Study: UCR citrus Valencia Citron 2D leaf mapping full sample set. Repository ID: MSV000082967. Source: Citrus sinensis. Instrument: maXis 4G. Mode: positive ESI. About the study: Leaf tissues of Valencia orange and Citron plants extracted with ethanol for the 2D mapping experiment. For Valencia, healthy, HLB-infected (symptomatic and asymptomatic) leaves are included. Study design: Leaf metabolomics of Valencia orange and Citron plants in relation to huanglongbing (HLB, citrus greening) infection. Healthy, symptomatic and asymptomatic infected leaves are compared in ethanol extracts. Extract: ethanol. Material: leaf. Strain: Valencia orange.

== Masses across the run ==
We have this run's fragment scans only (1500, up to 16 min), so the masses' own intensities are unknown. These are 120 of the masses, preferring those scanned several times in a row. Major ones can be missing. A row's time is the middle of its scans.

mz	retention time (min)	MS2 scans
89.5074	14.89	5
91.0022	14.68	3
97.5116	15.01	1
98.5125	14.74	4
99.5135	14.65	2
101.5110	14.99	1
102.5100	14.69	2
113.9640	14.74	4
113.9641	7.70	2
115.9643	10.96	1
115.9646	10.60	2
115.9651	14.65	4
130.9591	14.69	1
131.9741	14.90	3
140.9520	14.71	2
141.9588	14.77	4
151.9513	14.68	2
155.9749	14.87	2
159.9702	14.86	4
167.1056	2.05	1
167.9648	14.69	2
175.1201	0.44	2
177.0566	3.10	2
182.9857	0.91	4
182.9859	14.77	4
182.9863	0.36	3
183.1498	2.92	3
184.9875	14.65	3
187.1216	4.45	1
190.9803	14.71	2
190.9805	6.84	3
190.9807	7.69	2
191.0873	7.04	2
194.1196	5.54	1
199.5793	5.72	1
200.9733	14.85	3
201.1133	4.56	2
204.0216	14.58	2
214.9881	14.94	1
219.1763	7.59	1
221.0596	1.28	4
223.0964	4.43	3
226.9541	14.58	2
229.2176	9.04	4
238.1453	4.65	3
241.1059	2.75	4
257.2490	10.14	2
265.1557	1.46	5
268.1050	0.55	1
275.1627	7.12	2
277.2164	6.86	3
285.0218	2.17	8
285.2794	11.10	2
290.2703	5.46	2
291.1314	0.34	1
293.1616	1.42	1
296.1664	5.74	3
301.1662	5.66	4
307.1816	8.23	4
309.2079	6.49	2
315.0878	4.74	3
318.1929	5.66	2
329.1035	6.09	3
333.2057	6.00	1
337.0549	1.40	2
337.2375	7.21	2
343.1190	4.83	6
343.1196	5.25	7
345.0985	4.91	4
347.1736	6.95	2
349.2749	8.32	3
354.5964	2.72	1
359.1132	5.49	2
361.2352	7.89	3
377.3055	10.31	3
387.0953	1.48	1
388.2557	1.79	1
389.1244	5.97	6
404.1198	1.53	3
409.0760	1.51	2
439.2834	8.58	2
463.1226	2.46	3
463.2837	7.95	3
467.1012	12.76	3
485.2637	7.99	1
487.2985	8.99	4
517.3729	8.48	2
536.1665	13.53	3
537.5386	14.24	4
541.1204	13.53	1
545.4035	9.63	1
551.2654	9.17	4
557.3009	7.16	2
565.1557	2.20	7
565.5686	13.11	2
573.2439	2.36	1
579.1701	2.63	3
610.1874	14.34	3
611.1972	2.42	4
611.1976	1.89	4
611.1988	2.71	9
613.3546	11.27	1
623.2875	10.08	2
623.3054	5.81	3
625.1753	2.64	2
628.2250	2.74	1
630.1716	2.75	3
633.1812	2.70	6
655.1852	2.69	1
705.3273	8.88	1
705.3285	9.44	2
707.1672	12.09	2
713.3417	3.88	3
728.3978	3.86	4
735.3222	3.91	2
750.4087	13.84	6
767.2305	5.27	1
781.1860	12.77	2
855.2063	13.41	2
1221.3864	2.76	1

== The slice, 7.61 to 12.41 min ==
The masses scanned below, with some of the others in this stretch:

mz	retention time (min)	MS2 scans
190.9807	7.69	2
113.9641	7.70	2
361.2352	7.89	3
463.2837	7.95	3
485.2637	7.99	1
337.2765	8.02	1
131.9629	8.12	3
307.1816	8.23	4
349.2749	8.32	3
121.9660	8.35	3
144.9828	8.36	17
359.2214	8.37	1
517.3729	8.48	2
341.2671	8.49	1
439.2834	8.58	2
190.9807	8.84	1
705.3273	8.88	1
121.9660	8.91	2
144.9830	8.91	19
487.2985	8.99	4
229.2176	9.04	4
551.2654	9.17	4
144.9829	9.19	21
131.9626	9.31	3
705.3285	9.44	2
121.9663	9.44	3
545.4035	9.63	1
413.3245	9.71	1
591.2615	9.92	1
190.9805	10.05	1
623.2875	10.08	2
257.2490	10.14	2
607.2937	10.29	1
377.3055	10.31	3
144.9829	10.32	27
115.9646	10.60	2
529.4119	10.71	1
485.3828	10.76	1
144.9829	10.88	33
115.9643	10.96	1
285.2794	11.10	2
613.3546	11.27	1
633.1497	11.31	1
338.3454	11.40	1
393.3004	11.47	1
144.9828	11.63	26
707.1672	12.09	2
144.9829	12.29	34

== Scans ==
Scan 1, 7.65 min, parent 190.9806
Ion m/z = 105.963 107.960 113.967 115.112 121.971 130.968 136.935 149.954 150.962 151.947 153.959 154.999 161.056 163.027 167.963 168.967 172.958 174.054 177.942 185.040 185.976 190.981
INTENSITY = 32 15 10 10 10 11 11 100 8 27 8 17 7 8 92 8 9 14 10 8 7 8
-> Likely inorganic or metal-containing ion. (p = 0.80)

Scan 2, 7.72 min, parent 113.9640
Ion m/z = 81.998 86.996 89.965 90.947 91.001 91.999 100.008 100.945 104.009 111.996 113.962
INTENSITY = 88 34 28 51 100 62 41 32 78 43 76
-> Likely inorganic or metal-containing ion. A better scan would help confirm this. (p = 0.77)

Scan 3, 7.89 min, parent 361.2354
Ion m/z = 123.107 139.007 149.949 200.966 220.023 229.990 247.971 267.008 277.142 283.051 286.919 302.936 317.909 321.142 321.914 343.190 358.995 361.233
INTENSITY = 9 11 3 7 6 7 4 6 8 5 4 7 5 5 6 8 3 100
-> Ion formula probably C20H34NaO4+. A better scan would help confirm this.

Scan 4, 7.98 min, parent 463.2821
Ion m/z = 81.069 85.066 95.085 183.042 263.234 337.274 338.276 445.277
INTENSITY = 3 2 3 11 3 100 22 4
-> Tentatively CCCCCC=CCC=CCCCCCCCC(=O)OCC(O)COP(=O)(O)OCC or a related isomer (C23H43O7P, [M+H]+). (p = 0.52).
Peak assignments: 183.042 C5H12O5P+; 337.274 C21H37O3+ (loss of C2H7O4P)
Candidates for C23H43O7P [M+H]+, with the chance of each: 41% CCCCCC=CCC=CCCCCCCCC(=O)OCC(O)COP(=O)(O)OCC; 5% CCCCCC=CCC=CCCCCCCCC(=O)OC(CO)COP(=O)(O)OCC (in silico); 54% something else

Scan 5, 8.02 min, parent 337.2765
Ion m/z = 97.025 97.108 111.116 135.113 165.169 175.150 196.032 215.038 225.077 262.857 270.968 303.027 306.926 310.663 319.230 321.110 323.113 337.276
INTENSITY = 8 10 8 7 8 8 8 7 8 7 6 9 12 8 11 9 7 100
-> Ion formula probably C21H37O3+. A better scan would help confirm this.

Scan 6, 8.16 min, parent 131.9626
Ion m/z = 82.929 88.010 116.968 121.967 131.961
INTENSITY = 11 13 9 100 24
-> Reads as iron adduct ion (FeC4H5Na+). A better scan would help confirm this. (p = 0.92)

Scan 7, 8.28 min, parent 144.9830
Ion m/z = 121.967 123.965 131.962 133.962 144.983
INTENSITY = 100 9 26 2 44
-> Ion formula probably C5H2N2NaS+. A better scan would help confirm this. Much of the strong signal is not assigned to this ion.

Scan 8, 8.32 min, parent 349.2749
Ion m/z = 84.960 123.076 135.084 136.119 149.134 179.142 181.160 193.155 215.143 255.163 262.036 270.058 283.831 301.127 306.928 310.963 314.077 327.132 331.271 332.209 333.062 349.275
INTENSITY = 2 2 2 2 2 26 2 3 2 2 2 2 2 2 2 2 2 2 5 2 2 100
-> Ion formula probably C22H37O3+. (p = 0.55).
Peak assignments: 179.142 C12H19O+ (loss of C10H18O2); 181.160 C12H21O+ (loss of C10H16O2); 349.275 precursor
Candidates for C22H36O3 [M+H]+, with the chance of each: 7% 12,15-Epoxy-13,14-dimethyleicosa-10,12,14-trienoic acid, CCCCCc1oc(C=CCCCCCCCCC(=O)O)c(C)c1C; 5% COC1C2C(C)CCCC2(C)C(=O)CC2=C(C)CCC1(OC)C2(C)C; 4% CCCC=Cc1oc(CCCCCCCCCCC(=O)O)c(C)c1C; 84% something else

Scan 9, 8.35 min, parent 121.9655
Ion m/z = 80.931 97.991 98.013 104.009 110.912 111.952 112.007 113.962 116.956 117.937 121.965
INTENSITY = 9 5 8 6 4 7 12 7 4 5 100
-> Likely inorganic or metal-containing ion. A better scan would help confirm this. (p = 0.74)

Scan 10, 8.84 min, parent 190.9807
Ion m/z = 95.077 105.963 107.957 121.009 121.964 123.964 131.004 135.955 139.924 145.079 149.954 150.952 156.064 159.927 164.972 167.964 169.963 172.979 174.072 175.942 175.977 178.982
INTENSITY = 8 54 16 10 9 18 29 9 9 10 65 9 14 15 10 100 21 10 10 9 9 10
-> Likely inorganic or metal-containing ion. A better scan would help confirm this. (p = 0.77)

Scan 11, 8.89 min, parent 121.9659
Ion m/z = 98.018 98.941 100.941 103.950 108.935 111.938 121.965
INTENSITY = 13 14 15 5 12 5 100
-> Likely inorganic or metal-containing ion. (p = 0.80)

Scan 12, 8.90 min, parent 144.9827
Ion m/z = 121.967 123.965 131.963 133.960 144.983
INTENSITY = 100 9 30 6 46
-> Ion formula probably C2H7ClO3P+. A better scan would help confirm this. Much of the strong signal is not assigned to this ion.

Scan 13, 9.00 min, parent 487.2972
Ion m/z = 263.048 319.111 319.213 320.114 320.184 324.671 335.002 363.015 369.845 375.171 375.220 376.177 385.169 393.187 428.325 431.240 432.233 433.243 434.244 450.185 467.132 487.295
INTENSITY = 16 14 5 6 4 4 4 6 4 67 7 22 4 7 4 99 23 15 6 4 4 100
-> Ion formula probably C29H44O4P+. A better scan would help confirm this.

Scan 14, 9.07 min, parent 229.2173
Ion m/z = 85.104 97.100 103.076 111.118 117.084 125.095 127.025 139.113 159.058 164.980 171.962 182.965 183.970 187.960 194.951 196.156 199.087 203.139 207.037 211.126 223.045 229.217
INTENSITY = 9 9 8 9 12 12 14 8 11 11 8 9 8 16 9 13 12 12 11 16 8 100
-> The ion is C14H29O2+. A better scan would help confirm this. Much of the strong signal is not assigned to this ion.

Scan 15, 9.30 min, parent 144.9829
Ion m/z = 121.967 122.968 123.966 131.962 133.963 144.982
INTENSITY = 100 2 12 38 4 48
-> Ion formula probably C2H7ClO3P+. A better scan would help confirm this. Much of the strong signal is not assigned to this ion.

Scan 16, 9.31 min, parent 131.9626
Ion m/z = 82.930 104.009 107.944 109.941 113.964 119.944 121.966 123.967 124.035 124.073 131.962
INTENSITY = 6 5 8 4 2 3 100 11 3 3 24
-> Likely inorganic or metal-containing ion. A better scan would help confirm this. (p = 0.70)

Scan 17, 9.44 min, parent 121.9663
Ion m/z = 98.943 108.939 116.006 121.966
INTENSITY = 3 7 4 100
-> Likely inorganic or metal-containing ion. A better scan would help confirm this. (p = 0.72)

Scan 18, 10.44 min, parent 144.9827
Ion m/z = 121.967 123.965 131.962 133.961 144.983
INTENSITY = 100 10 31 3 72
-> Ion formula probably C5H2N2NaS+. A better scan would help confirm this. Much of the strong signal is not assigned to this ion.

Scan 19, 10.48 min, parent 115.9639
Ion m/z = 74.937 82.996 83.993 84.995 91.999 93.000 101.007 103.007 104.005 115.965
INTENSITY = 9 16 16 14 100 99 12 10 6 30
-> Likely inorganic or metal-containing ion. A better scan would help confirm this. (p = 0.64)

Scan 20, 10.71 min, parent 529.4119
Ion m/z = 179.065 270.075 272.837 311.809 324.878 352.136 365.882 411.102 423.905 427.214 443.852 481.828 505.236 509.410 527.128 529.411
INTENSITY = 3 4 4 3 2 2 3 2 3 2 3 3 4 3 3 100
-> Ion formula probably C28H58NaO7+. This ion alone may not settle the call.

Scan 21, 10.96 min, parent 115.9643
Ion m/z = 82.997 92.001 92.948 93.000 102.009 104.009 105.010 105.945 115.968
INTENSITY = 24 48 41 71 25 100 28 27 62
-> Likely inorganic or metal-containing ion. A better scan would help confirm this. (p = 0.57)

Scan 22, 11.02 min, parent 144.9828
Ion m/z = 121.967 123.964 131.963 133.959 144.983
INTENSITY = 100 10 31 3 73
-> Ion formula probably C5H2N2NaS+. A better scan would help confirm this. Much of the strong signal is not assigned to this ion.

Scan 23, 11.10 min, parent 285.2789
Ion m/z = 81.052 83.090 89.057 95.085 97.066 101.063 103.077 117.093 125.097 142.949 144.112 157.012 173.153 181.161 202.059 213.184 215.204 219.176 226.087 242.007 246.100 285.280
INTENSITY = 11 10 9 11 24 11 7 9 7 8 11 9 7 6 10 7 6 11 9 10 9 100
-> Likely formula C18H36O2 ([M+H]+, ion C18H37O2+).

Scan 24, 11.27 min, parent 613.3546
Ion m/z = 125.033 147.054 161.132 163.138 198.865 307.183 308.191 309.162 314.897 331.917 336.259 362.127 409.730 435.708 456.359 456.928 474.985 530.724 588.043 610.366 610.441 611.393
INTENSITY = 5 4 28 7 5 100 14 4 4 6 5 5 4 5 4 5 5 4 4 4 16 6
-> Ion formula probably C40H45N4O2+. A better scan would help confirm this.

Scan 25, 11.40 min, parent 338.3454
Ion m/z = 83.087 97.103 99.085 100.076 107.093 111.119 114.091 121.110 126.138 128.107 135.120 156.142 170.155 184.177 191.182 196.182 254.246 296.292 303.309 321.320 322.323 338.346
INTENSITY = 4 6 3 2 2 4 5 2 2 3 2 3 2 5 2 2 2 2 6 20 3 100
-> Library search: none. No confident formula. Neutral losses: NH3 to 321.320, H2O + NH3 to 303.309.

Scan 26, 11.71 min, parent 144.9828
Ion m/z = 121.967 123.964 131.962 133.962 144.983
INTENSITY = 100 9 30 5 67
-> Ion formula probably C2H7ClO3P+. A better scan would help confirm this. Much of the strong signal is not assigned to this ion.

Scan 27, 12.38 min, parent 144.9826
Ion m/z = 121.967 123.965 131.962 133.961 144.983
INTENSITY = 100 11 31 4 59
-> Ion formula probably C5H2N2NaS+. A better scan would help confirm this. Much of the strong signal is not assigned to this ion.

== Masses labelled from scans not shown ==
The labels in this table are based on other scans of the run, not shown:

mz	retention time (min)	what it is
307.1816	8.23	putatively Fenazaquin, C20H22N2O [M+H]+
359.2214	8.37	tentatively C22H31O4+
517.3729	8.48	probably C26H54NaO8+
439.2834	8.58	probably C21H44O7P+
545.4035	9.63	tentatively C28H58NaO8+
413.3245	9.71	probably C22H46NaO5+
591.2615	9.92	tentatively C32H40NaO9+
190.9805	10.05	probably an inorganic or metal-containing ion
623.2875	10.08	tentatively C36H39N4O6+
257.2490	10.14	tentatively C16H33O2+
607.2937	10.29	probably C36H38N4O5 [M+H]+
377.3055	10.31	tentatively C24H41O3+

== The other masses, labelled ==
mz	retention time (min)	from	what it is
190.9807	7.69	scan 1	probably an inorganic or metal-containing ion
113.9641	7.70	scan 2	probably an inorganic or metal-containing ion
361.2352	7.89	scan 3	tentatively C20H34NaO4+
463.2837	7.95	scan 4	tentatively CCCCCC=CCC=CCCCCCCCC(=O)OCC(O)COP(=O)(O)OCC or an isomer, C23H43O7P [M+H]+
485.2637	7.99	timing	probably [M+Na]+ of the molecule that gives 463.2837 (tentatively CCCCCC=CCC=CCCCCCCCC(=O)OCC(O)COP(=O)(O)OCC or an isomer)
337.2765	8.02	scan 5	tentatively C21H37O3+
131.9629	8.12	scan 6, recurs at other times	probably an iron adduct ion (perhaps background, or a peak's tail)
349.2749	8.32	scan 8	tentatively C22H37O3+
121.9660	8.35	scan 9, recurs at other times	probably an inorganic or metal-containing ion (perhaps background, or a peak's tail)
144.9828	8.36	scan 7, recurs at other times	tentatively C5H2N2NaS+ (the spectrum may be mixed) (perhaps background, or a peak's tail)
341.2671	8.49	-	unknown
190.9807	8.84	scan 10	probably an inorganic or metal-containing ion
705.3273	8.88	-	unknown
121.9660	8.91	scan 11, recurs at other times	probably an inorganic or metal-containing ion (perhaps background, or a peak's tail)
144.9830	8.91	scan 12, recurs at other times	tentatively C2H7ClO3P+ (the spectrum may be mixed) (perhaps background, or a peak's tail)
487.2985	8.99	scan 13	tentatively C29H44O4P+
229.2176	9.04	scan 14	probably C14H29O2+ (the spectrum may be mixed)
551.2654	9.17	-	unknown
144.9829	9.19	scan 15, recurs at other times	tentatively C2H7ClO3P+ (the spectrum may be mixed) (perhaps background, or a peak's tail)
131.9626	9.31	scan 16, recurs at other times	probably an inorganic or metal-containing ion (perhaps background, or a peak's tail)
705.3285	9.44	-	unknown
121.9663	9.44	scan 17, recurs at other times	probably an inorganic or metal-containing ion (perhaps background, or a peak's tail)
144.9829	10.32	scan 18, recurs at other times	tentatively C5H2N2NaS+ (the spectrum may be mixed) (perhaps background, or a peak's tail)
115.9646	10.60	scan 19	probably an inorganic or metal-containing ion
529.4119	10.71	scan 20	tentatively C28H58NaO7+
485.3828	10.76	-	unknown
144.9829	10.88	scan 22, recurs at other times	tentatively C5H2N2NaS+ (the spectrum may be mixed) (perhaps background, or a peak's tail)
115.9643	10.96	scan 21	probably an inorganic or metal-containing ion
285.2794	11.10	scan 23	probably C18H36O2 [M+H]+
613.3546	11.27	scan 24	tentatively C40H45N4O2+
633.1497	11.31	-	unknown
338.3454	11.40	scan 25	unknown
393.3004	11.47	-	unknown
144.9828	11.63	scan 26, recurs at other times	tentatively C2H7ClO3P+ (the spectrum may be mixed) (perhaps background, or a peak's tail)
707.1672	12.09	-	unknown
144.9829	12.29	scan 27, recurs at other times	tentatively C5H2N2NaS+ (the spectrum may be mixed) (perhaps background, or a peak's tail)

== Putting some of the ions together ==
- At 7.95 min, 2 masses probably come from one molecule, tentatively CCCCCC=CCC=CCCCCCCCC(=O)OCC(O)COP(=O)(O)OCC or an isomer (C23H43O7P): 463.2837 [M+H]+ and 485.2637 [M+Na]+.